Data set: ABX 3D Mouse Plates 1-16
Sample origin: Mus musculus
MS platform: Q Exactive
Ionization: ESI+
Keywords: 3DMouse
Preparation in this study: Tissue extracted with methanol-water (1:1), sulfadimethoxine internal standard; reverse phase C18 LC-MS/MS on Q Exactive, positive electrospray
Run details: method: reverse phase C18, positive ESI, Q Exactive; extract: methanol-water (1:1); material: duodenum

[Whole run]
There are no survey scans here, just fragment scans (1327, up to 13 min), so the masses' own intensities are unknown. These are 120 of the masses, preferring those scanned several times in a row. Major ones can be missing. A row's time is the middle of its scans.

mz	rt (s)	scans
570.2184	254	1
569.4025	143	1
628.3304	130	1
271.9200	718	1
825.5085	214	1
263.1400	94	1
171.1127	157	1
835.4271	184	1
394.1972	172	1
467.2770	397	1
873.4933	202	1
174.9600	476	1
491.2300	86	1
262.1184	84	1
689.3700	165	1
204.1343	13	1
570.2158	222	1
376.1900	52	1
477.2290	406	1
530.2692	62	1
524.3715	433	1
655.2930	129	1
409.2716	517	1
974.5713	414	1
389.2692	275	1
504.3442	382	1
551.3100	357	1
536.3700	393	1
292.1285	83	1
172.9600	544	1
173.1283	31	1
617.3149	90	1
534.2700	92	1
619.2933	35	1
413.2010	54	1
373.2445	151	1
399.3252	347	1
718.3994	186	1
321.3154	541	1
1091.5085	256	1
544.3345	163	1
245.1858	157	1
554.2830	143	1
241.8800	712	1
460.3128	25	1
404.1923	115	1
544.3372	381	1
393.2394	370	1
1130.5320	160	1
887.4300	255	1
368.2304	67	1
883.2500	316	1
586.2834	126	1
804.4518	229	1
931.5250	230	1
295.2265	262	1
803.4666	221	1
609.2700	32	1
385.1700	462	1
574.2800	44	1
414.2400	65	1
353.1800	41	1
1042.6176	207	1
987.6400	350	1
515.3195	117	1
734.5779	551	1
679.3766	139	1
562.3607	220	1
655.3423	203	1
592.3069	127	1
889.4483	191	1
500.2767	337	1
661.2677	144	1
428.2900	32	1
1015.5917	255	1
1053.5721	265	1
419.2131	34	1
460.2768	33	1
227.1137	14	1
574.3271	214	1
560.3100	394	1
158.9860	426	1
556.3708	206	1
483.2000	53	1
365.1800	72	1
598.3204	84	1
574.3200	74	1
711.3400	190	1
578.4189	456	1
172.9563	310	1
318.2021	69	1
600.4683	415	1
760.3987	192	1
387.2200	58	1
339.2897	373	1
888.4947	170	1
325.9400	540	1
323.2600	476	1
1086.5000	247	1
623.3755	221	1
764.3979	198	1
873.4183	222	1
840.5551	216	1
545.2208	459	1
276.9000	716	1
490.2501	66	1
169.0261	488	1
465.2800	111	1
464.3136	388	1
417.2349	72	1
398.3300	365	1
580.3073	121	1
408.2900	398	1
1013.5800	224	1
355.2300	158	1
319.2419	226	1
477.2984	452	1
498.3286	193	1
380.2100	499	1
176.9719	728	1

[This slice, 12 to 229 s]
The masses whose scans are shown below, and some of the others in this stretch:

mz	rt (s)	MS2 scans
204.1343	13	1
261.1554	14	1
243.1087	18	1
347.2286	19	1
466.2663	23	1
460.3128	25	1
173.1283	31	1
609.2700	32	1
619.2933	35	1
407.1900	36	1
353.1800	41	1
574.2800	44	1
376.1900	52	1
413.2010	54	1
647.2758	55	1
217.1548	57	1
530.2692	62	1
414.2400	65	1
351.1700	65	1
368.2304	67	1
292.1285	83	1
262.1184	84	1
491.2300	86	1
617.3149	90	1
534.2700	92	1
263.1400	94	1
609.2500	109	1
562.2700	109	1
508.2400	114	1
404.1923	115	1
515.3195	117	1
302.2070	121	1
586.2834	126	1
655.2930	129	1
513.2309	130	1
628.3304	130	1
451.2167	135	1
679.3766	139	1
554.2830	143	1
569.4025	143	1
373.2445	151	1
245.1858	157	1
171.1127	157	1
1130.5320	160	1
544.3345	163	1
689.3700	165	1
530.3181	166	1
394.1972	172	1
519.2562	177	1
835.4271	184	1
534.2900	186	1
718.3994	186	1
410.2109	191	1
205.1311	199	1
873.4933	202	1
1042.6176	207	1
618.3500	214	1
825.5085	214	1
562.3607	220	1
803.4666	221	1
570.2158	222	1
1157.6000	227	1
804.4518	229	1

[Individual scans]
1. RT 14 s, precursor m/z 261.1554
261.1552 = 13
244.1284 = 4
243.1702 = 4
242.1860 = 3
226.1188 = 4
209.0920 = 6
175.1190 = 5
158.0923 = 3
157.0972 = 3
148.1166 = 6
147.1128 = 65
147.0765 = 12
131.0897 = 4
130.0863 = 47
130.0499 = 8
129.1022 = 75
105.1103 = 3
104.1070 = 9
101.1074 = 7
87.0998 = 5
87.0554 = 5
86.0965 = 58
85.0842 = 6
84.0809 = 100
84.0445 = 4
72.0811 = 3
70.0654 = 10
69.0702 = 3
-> Likely formula C10H20N4O4 ([M+H]+, ion C10H21N4O4+). Likely class: Carboxylic acids and derivatives.
Candidates for C10H20N4O4 [M+H]+, with the chance of each: Asparaginyl-Lysine, NCCCCC(NC(=O)C(N)CC(N)=O)C(=O)O, p=26%; glycylglycyllysine, NCCCCC(NC(=O)CNC(=O)CN)C(=O)O, p=4%; not listed, p=70%
Peak formulas, by exact mass: 70.0654: C4H8N+; 84.0445: C4H6NO+; 84.0809: C5H10N+; 86.0965: C5H12N+; 87.0554: C3H7N2O+; 101.1074: C5H13N2+; 104.1070: C5H14NO+; 130.0499: C5H8NO3+; 130.0863: C6H12NO2+; 147.0765: C5H11N2O3+; 147.1128: C6H15N2O2+; 175.1190: C6H15N4O2+; 226.1188: C10H16N3O3+; 244.1284: C10H18N3O4+; 261.1552: C10H21N4O4+ precursor

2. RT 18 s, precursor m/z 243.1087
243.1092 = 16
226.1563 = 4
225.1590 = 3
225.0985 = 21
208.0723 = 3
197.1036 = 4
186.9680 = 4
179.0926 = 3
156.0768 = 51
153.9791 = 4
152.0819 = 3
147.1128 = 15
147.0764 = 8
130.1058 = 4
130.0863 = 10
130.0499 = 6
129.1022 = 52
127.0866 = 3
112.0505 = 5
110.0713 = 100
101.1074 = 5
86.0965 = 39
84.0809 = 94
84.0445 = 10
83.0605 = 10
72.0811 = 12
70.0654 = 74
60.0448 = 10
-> Composition C9H15N4O4+; not identified further. Likely class: Carboxylic acids and derivatives.
Peak formulas, by exact mass: 60.0448: C2H6NO+; 70.0654: C4H8N+; 72.0811: C4H10N+; 83.0605: C4H7N2+; 84.0445: C4H6NO+; 84.0809: C5H10N+; 86.0965: C5H12N+; 101.1074: C5H13N2+; 110.0713: C5H8N3+; 112.0505: C4H6N3O+; 130.0499: C5H8NO3+; 130.0863: C6H12NO2+; 147.0764: C5H11N2O3+; 147.1128: C6H15N2O2+; 156.0768: C6H10N3O2+; 225.0985: C9H13N4O3+; 243.1092: C9H15N4O4+ precursor

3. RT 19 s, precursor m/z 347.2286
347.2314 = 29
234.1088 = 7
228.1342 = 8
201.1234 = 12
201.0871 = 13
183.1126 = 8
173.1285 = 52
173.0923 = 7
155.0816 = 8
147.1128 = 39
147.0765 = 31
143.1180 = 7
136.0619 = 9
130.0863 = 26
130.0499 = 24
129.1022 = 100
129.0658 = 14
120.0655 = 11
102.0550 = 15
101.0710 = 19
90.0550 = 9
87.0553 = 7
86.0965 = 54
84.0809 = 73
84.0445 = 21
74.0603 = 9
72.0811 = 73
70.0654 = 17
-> Likely formula C15H30N4O5 ([M+H]+, ion C15H31N4O5+). Likely class: Polypeptides.
Peak formulas, by exact mass: 70.0654: C4H8N+; 72.0811: C4H10N+; 74.0603: C3H8NO+; 84.0445: C4H6NO+; 84.0809: C5H10N+; 86.0965: C5H12N+; 87.0553: C3H7N2O+; 90.0550: C3H8NO2+; 101.0710: C4H9N2O+; 102.0550: C4H8NO2+; 120.0655: C4H10NO3+; 129.0658: C5H9N2O2+; 130.0499: C5H8NO3+; 130.0863: C6H12NO2+; 143.1180: C7H15N2O+; 147.0765: C5H11N2O3+; 147.1128: C6H15N2O2+; 155.0816: C7H11N2O2+; 173.0923: C7H13N2O3+; 173.1285: C8H17N2O2+; 183.1126: C9H15N2O2+; 201.0871: C8H13N2O4+; 201.1234: C9H17N2O3+; 228.1342: C10H18N3O3+; 234.1088: C8H16N3O5+; 347.2314: C15H31N4O5+ precursor

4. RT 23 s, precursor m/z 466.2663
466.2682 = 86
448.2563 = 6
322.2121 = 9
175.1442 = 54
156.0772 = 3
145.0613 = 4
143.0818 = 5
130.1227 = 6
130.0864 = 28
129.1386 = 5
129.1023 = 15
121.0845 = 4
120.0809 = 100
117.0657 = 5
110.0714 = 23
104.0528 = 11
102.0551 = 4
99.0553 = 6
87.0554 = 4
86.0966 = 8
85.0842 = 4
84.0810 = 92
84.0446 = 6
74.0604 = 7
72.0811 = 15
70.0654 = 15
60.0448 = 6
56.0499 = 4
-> Likely formula C22H35N5O6 ([M+H]+, ion C22H36N5O6+).
Candidates for C22H35N5O6 [M+H]+, with the chance of each: CN(C)CCCCC(NC(=O)C(Cc1ccccc1)NC(=O)C(CO)NC(=O)CN)C(=O)O (in silico), p=22%; not listed, p=78%
Peak formulas, by exact mass: 56.0499: C3H6N+; 60.0448: C2H6NO+; 70.0654: C4H8N+; 72.0811: C4H10N+; 74.0604: C3H8NO+; 84.0446: C4H6NO+; 84.0810: C5H10N+; 86.0966: C5H12N+; 87.0554: C3H7N2O+; 99.0553: C4H7N2O+; 102.0551: C4H8NO2+; 110.0714: C5H8N3+; 117.0657: C4H9N2O2+; 120.0809: C8H10N+; 129.1386: C7H17N2+; 130.0864: C6H12NO2+; 130.1227: C7H16NO+; 143.0818: C6H11N2O2+; 145.0613: C5H9N2O3+; 175.1442: C8H19N2O2+; 322.2121: C17H28N3O3+; 448.2563: C22H34N5O5+; 466.2682: C22H36N5O6+ precursor

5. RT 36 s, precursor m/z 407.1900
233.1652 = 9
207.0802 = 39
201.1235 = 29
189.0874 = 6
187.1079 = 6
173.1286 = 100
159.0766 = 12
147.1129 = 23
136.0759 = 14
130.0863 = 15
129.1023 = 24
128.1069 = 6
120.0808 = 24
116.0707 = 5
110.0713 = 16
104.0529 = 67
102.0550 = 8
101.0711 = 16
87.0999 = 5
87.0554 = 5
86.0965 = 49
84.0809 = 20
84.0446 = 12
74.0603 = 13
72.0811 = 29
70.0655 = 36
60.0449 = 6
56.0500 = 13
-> Composition C17H28N4NaO6+; not identified further. This ion alone may not settle the call.
Peak formulas, by exact mass: 56.0500: C3H6N+; 60.0449: C2H6NO+; 70.0655: C4H8N+; 72.0811: C4H10N+; 74.0603: C3H8NO+; 84.0446: C4H6NO+; 84.0809: C5H10N+; 86.0965: C5H12N+; 87.0554: C3H7N2O+; 101.0711: C4H9N2O+; 102.0550: C4H8NO2+; 110.0713: C5H8N3+; 116.0707: C5H10NO2+; 120.0808: C8H10N+; 128.1069: C7H14NO+; 130.0863: C6H12NO2+; 136.0759: C8H10NO+; 147.1129: C6H15N2O2+; 159.0766: C6H11N2O3+; 173.1286: C8H17N2O2+; 187.1079: C8H15N2O3+; 189.0874: C7H13N2O4+; 201.1235: C9H17N2O3+; 207.0802: C15H11O+; 233.1652: C14H21N2O+

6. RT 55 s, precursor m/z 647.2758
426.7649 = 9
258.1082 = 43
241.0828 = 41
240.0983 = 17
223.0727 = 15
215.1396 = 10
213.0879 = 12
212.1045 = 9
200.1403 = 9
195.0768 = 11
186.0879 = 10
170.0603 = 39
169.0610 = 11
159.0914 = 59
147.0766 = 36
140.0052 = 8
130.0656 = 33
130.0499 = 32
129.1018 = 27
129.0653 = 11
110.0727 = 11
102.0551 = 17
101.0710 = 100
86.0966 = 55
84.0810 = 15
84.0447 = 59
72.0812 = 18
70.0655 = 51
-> Likely formula C28H38N8O10 ([M+H]+, ion C28H39N8O10+). Likely class: Polypeptides.
Peak formulas, by exact mass: 70.0655: C4H8N+; 72.0812: C4H10N+; 84.0447: C4H6NO+; 84.0810: C5H10N+; 86.0966: C5H12N+; 101.0710: C4H9N2O+; 102.0551: C4H8NO2+; 129.0653: C5H9N2O2+; 130.0499: C5H8NO3+; 130.0656: C9H8N+; 147.0766: C5H11N2O3+; 159.0914: C10H11N2+; 169.0610: C7H9N2O3+; 170.0603: C11H8NO+; 186.0879: C7H12N3O3+; 195.0768: C9H11N2O3+; 200.1403: C9H18N3O2+; 215.1396: C10H19N2O3+; 223.0727: C11H7N6+; 240.0983: C10H14N3O4+; 258.1082: C10H16N3O5+

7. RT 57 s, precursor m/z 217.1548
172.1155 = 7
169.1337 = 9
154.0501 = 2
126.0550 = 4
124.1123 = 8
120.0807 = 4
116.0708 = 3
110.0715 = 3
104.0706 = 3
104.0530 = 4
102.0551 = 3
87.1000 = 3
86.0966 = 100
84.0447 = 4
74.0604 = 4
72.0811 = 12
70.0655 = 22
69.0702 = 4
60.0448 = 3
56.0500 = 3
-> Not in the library, but it fragments like Leucylvaline (CC(C)CC(N)C(=O)NC(C(=O)O)C(C)C) offset by -14.0157 = -CH2. Ion C10H21N2O3+, neutral C10H20N2O3. The link is tentative.
Peak formulas, by exact mass: 56.0500: C3H6N+; 60.0448: C2H6NO+; 69.0702: C5H9+; 70.0655: C4H8N+; 72.0811: C4H10N+; 74.0604: C3H8NO+; 86.0966: C5H12N+; 102.0551: C4H8NO2+; 104.0706: C4H10NO2+; 116.0708: C5H10NO2+

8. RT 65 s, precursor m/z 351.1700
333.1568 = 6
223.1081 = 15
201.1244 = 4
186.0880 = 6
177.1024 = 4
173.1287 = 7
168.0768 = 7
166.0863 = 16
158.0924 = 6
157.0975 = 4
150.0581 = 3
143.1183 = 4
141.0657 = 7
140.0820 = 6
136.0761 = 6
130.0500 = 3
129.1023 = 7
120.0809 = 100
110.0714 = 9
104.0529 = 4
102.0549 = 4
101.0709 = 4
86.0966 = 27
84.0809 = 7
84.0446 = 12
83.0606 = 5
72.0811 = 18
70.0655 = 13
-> C21H23N2O3+ fits the precursor's mass; [M+H]+ of C21H22N2O3. Structure not assigned.
Peak formulas, by exact mass: 70.0655: C4H8N+; 72.0811: C4H10N+; 83.0606: C4H7N2+; 84.0446: C4H6NO+; 84.0809: C5H10N+; 86.0966: C5H12N+; 102.0549: C4H8NO2+; 120.0809: C8H10N+; 136.0761: C8H10NO+; 141.0657: C6H9N2O2+; 166.0863: C9H12NO2+; 201.1244: C9H17N2O3+; 223.1081: C11H15N2O3+

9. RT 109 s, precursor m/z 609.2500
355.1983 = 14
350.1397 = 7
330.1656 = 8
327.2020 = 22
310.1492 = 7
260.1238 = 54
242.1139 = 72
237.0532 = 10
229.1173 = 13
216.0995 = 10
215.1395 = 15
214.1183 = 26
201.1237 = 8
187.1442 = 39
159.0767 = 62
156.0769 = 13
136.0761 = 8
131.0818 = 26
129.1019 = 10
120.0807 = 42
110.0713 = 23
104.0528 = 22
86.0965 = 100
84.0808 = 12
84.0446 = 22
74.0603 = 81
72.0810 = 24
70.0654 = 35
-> Fragments with one fitting formula: 159.0767 C6H11N2O3+, 156.0769 C6H10N3O2+, 136.0761 C8H10NO+, 131.0818 C5H11N2O2+, 120.0807 C8H10N+, 110.0713 C5H8N3+, 86.0965 C5H12N+, 84.0808 C5H10N+, 84.0446 C4H6NO+, 74.0603 C3H8NO+, 72.0810 C4H10N+, 70.0654 C4H8N+. Commonly read as 120.0807 (phenylalanine immonium), 110.0713 (histidine immonium), 86.0965 (leucine or isoleucine immonium), though other structures fit.

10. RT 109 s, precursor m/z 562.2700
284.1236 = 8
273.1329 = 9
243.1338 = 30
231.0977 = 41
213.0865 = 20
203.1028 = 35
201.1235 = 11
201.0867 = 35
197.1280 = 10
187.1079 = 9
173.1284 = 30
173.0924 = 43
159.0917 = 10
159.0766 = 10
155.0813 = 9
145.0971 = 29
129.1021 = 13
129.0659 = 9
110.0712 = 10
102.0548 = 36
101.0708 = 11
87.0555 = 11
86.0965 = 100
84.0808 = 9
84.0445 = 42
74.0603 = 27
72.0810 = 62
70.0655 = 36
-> Likely formula C23H39N5O11 ([M+H]+, ion C23H40N5O11+).
Peak formulas, by exact mass: 70.0655: C4H8N+; 72.0810: C4H10N+; 74.0603: C3H8NO+; 84.0445: C4H6NO+; 84.0808: C5H10N+; 86.0965: C5H12N+; 87.0555: C3H7N2O+; 101.0708: C4H9N2O+; 102.0548: C4H8NO2+; 110.0712: C5H8N3+; 129.0659: C5H9N2O2+; 145.0971: C6H13N2O2+; 155.0813: C7H11N2O2+; 159.0766: C6H11N2O3+; 159.0917: C10H11N2+; 173.0924: C7H13N2O3+; 173.1284: C8H17N2O2+; 187.1079: C8H15N2O3+; 197.1280: C10H17N2O2+; 201.0867: C8H13N2O4+; 201.1235: C9H17N2O3+; 203.1028: C8H15N2O4+; 213.0865: C9H13N2O4+; 231.0977: C9H15N2O5+; 243.1338: C11H19N2O4+; 273.1329: C13H21O6+; 284.1236: C12H18N3O5+

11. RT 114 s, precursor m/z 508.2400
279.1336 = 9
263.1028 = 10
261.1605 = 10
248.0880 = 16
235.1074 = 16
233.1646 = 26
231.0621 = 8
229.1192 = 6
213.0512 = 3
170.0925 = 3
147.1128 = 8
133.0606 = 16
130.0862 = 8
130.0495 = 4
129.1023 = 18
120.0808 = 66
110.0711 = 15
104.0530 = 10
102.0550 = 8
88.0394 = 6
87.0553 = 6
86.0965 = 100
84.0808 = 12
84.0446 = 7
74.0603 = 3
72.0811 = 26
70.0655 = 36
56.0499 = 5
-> Likely formula C23H33N5O8 ([M+H]+, ion C23H34N5O8+). Likely class: Polypeptides.
Candidates for C23H33N5O8 [M+H]+, with the chance of each: CC(C)CC(N)C(=O)NC(Cc1ccccc1)C(=O)NC(CC(=O)O)C(=O)NC(CC(N)=O)C(=O)O (in silico), p=11%; not listed, p=89%
Peak formulas, by exact mass: 56.0499: C3H6N+; 70.0655: C4H8N+; 72.0811: C4H10N+; 84.0446: C4H6NO+; 84.0808: C5H10N+; 86.0965: C5H12N+; 87.0553: C3H7N2O+; 88.0394: C3H6NO2+; 102.0550: C4H8NO2+; 110.0711: C5H8N3+; 120.0808: C8H10N+; 130.0862: C6H12NO2+; 133.0606: C4H9N2O3+; 147.1128: C6H15N2O2+; 229.1192: C10H17N2O4+; 231.0621: C8H11N2O6+; 233.1646: C14H21N2O+; 235.1074: C12H15N2O3+; 248.0880: C8H14N3O6+; 261.1605: C15H21N2O2+; 263.1028: C13H15N2O4+; 279.1336: C14H19N2O4+

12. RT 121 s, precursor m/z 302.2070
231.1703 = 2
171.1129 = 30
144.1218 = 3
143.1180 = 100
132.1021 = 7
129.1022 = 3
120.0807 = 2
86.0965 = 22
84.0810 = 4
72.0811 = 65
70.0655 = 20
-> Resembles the [M+H]+ spectrum of H-Leu-Ile-OH (CCC(C)C(NC(=O)C(N)CC(C)C)C(=O)O, m/z 245.1860); the precursor differs by +C2H3NO. So [M+H]+ of C14H27N3O4. Treat the relationship as a lead only.
Peak formulas, by exact mass: 70.0655: C4H8N+; 72.0811: C4H10N+; 84.0810: C5H10N+; 86.0965: C5H12N+; 120.0807: C8H10N+; 132.1021: C6H14NO2+; 143.1180: C7H15N2O+

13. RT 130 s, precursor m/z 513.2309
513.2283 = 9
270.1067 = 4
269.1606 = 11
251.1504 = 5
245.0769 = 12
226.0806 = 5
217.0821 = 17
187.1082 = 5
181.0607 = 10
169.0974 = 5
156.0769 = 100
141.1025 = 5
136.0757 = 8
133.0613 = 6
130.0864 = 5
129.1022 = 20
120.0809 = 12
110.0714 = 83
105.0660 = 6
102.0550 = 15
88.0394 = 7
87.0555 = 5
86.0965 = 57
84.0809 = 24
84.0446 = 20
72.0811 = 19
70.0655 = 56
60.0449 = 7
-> Likely formula C21H32N6O9 ([M+H]+, ion C21H33N6O9+). Likely class: Polypeptides.
Candidates for C21H32N6O9 [M+H]+, with the chance of each: CC(C)CC(NC(=O)C(CCC(=O)O)NC(=O)C(N)CC(=O)O)C(=O)NC(Cc1cnc[nH]1)C(=O)O (in silico), p=7%; CCC(C)C(NC(=O)C(CCC(=O)O)NC(=O)C(N)CC(=O)O)C(=O)NC(Cc1cnc[nH]1)C(=O)O (in silico), p=5%; not listed, p=88%
Peak formulas, by exact mass: 60.0449: C2H6NO+; 70.0655: C4H8N+; 72.0811: C4H10N+; 84.0446: C4H6NO+; 84.0809: C5H10N+; 86.0965: C5H12N+; 87.0555: C3H7N2O+; 88.0394: C3H6NO2+; 102.0550: C4H8NO2+; 105.0660: C3H9N2O2+; 110.0714: C5H8N3+; 120.0809: C8H10N+; 130.0864: C6H12NO2+; 133.0613: C4H9N2O3+; 136.0757: C8H10NO+; 141.1025: C7H13N2O+; 156.0769: C6H10N3O2+; 169.0974: C8H13N2O2+; 181.0607: C8H9N2O3+; 187.1082: C8H15N2O3+; 217.0821: C8H13N2O5+; 245.0769: C9H13N2O6+; 251.1504: C12H19N4O2+; 513.2283: C21H33N6O9+ precursor

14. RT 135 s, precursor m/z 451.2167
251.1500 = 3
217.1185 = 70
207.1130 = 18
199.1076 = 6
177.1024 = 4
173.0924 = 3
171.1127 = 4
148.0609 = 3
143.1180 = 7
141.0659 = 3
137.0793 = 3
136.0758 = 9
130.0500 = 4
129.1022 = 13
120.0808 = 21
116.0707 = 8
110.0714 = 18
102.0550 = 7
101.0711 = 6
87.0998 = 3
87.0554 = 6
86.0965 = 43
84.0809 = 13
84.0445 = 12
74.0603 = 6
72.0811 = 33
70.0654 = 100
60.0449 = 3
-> Composition C19H32N4NaO7+; not identified further. This ion alone may not settle the call.
Peak formulas, by exact mass: 70.0654: C4H8N+; 72.0811: C4H10N+; 74.0603: C3H8NO+; 84.0445: C4H6NO+; 84.0809: C5H10N+; 86.0965: C5H12N+; 87.0554: C3H7N2O+; 101.0711: C4H9N2O+; 102.0550: C4H8NO2+; 110.0714: C5H8N3+; 116.0707: C5H10NO2+; 120.0808: C8H10N+; 130.0500: C5H8NO3+; 136.0758: C8H10NO+; 143.1180: C7H15N2O+; 199.1076: C9H15N2O3+; 207.1130: C11H15N2O2+; 217.1185: C9H17N2O4+

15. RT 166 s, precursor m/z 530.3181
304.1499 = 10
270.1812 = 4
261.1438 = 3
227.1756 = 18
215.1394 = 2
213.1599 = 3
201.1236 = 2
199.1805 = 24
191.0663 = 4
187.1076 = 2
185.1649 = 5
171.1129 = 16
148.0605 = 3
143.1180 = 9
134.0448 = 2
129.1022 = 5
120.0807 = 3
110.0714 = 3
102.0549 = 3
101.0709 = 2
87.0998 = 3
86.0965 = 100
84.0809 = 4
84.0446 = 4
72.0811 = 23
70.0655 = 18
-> Likely formula C24H43N5O8 ([M+H]+, ion C24H44N5O8+).
Peak formulas, by exact mass: 70.0655: C4H8N+; 72.0811: C4H10N+; 84.0809: C5H10N+; 86.0965: C5H12N+; 143.1180: C7H15N2O+; 171.1129: C8H15N2O2+; 185.1649: C10H21N2O+; 199.1805: C11H23N2O+; 227.1756: C12H23N2O2+; 270.1812: C13H24N3O3+; 304.1499: C12H22N3O6+

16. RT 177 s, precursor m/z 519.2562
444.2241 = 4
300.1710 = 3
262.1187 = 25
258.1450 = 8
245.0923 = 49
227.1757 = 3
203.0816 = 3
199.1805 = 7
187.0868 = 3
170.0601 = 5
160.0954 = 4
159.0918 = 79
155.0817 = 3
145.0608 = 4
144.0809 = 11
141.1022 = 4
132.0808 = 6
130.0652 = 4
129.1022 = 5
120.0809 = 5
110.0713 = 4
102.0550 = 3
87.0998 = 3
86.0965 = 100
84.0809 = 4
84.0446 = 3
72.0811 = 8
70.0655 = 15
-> Likely formula C24H34N6O7 ([M+H]+, ion C24H35N6O7+). Likely class: Polypeptides.
Candidates for C24H34N6O7 [M+H]+, with the chance of each: CC(C)CC(NC(=O)C(CO)NC(=O)CN)C(=O)NC(Cc1c[nH]c2ccccc12)C(=O)NCC(=O)O (in silico), p=17%; not listed, p=83%
Peak formulas, by exact mass: 70.0655: C4H8N+; 72.0811: C4H10N+; 84.0809: C5H10N+; 86.0965: C5H12N+; 120.0809: C8H10N+; 132.0808: C9H10N+; 141.1022: C7H13N2O+; 144.0809: C10H10N+; 159.0918: C10H11N2+; 170.0601: C11H8NO+; 199.1805: C11H23N2O+; 245.0923: C13H13N2O3+; 258.1450: C11H20N3O4+; 262.1187: C13H16N3O3+; 444.2241: C22H30N5O5+

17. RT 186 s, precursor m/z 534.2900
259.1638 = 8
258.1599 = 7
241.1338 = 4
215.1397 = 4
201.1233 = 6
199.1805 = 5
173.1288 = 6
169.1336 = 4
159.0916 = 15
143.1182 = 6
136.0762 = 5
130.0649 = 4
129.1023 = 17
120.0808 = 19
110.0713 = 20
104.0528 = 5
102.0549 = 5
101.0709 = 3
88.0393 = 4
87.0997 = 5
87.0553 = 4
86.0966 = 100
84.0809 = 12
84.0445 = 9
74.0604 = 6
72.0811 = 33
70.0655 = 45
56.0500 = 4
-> Best ion formula, uncertain: C26H40N5O7+. This scan alone may not settle the call.
Peak formulas, by exact mass: 70.0655: C4H8N+; 72.0811: C4H10N+; 74.0604: C3H8NO+; 84.0445: C4H6NO+; 84.0809: C5H10N+; 86.0966: C5H12N+; 102.0549: C4H8NO2+; 110.0713: C5H8N3+; 120.0808: C8H10N+; 130.0649: C9H8N+; 136.0762: C8H10NO+; 143.1182: C7H15N2O+; 159.0916: C10H11N2+; 173.1288: C8H17N2O2+; 199.1805: C11H23N2O+; 201.1233: C9H17N2O3+; 258.1599: C15H20N3O+

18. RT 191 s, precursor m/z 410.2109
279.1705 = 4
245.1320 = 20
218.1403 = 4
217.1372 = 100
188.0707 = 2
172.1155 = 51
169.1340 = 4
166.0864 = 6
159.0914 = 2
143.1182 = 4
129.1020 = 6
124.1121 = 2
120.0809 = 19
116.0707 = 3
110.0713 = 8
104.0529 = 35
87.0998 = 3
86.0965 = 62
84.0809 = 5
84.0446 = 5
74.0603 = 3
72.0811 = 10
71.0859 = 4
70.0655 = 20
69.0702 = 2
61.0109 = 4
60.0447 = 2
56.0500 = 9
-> Likely formula C20H31N3O4S ([M+H]+, ion C20H32N3O4S+). Likely class: Polypeptides.
Candidates for C20H31N3O4S [M+H]+, with the chance of each: Met-Ile-Phe, CCC(C)C(NC(=O)C(N)CCSC)C(=O)NC(Cc1ccccc1)C(=O)O, p=45%; Met-Leu-Phe acetate salt, CSCCC(N)C(=O)NC(CC(C)C)C(=O)NC(Cc1ccccc1)C(=O)O, p=20%; not listed, p=35%
Peak formulas, by exact mass: 56.0500: C3H6N+; 70.0655: C4H8N+; 72.0811: C4H10N+; 84.0446: C4H6NO+; 84.0809: C5H10N+; 86.0965: C5H12N+; 104.0529: C4H10NS+; 110.0713: C5H8N3+; 120.0809: C8H10N+; 143.1182: C7H15N2O+; 166.0864: C9H12NO2+; 169.1340: C9H17N2O+; 172.1155: C9H18NS+; 217.1372: C10H21N2OS+; 279.1705: C15H23N2O3+

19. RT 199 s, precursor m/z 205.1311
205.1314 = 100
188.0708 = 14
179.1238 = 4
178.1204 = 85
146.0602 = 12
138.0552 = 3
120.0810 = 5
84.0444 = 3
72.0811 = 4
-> Composition C10H18N2NaO+; not identified further.
Peak formulas, by exact mass: 72.0811: C4H10N+; 120.0810: C8H10N+; 178.1204: C9H17NNaO+; 205.1314: C10H18N2NaO+ precursor

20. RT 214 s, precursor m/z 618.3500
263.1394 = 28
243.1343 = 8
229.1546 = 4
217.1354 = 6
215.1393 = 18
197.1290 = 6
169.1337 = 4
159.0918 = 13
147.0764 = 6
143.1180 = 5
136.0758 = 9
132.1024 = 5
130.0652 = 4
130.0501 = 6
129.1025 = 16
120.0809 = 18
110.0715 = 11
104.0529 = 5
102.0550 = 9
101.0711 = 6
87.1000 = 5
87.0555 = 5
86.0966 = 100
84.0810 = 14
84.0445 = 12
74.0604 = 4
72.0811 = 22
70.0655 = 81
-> Composition C31H48N5O8+; not identified further. Likely class: Polypeptides.
Peak formulas, by exact mass: 70.0655: C4H8N+; 72.0811: C4H10N+; 74.0604: C3H8NO+; 84.0445: C4H6NO+; 84.0810: C5H10N+; 86.0966: C5H12N+; 87.0555: C3H7N2O+; 101.0711: C4H9N2O+; 102.0550: C4H8NO2+; 110.0715: C5H8N3+; 120.0809: C8H10N+; 130.0501: C5H8NO3+; 130.0652: C9H8N+; 132.1024: C6H14NO2+; 136.0758: C8H10NO+; 143.1180: C7H15N2O+; 147.0764: C5H11N2O3+; 159.0918: C10H11N2+; 197.1290: C10H17N2O2+; 215.1393: C10H19N2O3+; 229.1546: C11H21N2O3+; 243.1343: C11H19N2O4+; 263.1394: C14H19N2O3+

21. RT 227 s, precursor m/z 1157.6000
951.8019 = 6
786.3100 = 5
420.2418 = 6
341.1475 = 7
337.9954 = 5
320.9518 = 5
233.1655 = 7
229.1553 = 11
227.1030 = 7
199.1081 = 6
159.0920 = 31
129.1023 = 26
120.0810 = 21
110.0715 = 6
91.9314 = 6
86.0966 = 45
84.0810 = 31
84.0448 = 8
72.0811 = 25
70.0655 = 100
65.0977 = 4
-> Fragments with one fitting formula: 159.0920 C10H11N2+, 120.0810 C8H10N+, 110.0715 C5H8N3+, 86.0966 C5H12N+, 84.0810 C5H10N+, 84.0448 C4H6NO+, 72.0811 C4H10N+, 70.0655 C4H8N+. Commonly read as 159.0920 (tryptophan immonium), 120.0810 (phenylalanine immonium), 86.0966 (leucine or isoleucine immonium), though other structures fit.

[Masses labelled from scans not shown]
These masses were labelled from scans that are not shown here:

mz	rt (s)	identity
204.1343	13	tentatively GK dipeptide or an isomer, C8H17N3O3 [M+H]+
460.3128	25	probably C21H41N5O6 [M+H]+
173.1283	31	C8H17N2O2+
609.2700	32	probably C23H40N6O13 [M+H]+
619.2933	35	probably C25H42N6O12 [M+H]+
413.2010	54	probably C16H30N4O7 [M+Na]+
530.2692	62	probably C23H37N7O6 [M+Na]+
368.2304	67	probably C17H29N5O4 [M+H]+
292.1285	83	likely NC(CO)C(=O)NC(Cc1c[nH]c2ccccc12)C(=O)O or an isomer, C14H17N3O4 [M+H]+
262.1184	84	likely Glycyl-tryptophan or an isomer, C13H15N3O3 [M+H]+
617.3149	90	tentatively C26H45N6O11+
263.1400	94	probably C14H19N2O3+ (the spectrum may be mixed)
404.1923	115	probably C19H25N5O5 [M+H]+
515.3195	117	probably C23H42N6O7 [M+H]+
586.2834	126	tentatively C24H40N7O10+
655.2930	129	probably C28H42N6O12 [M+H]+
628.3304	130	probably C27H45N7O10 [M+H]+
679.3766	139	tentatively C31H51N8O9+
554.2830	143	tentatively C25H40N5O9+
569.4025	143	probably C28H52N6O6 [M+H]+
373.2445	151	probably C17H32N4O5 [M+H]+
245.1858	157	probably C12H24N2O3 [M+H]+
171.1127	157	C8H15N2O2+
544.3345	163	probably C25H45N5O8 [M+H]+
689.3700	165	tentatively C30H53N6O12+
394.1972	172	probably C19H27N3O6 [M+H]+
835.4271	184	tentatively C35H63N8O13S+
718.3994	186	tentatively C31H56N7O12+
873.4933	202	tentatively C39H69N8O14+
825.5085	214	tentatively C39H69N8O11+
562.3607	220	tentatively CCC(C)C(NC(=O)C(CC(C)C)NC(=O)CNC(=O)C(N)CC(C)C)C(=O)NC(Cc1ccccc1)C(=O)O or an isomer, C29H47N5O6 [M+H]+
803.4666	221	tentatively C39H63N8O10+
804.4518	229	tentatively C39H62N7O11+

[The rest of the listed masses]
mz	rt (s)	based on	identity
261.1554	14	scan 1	probably C10H20N4O4 [M+H]+
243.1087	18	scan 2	C9H15N4O4+
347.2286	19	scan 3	probably C15H30N4O5 [M+H]+
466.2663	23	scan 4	probably C22H35N5O6 [M+H]+
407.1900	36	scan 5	probably C17H28N4NaO6+
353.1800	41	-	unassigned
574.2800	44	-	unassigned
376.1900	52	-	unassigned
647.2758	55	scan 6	probably C28H38N8O10 [M+H]+
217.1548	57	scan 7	C10H21N2O3+
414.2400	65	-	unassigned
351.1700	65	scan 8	probably C21H22N2O3 [M+H]+
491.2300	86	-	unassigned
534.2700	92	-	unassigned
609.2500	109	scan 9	unassigned
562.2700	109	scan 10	probably C23H39N5O11 [M+H]+
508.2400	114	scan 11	probably C23H33N5O8 [M+H]+
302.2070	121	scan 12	probably C14H27N3O4 [M+H]+
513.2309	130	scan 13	probably C21H32N6O9 [M+H]+
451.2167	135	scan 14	probably C19H32N4NaO7+
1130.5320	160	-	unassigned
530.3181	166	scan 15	probably C24H43N5O8 [M+H]+
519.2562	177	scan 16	probably C24H34N6O7 [M+H]+
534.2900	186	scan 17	tentatively C26H40N5O7+
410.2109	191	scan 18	probably C20H31N3O4S [M+H]+
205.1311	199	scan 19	C10H18N2NaO+
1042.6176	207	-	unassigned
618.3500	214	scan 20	C31H48N5O8+
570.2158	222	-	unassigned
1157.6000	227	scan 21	unassigned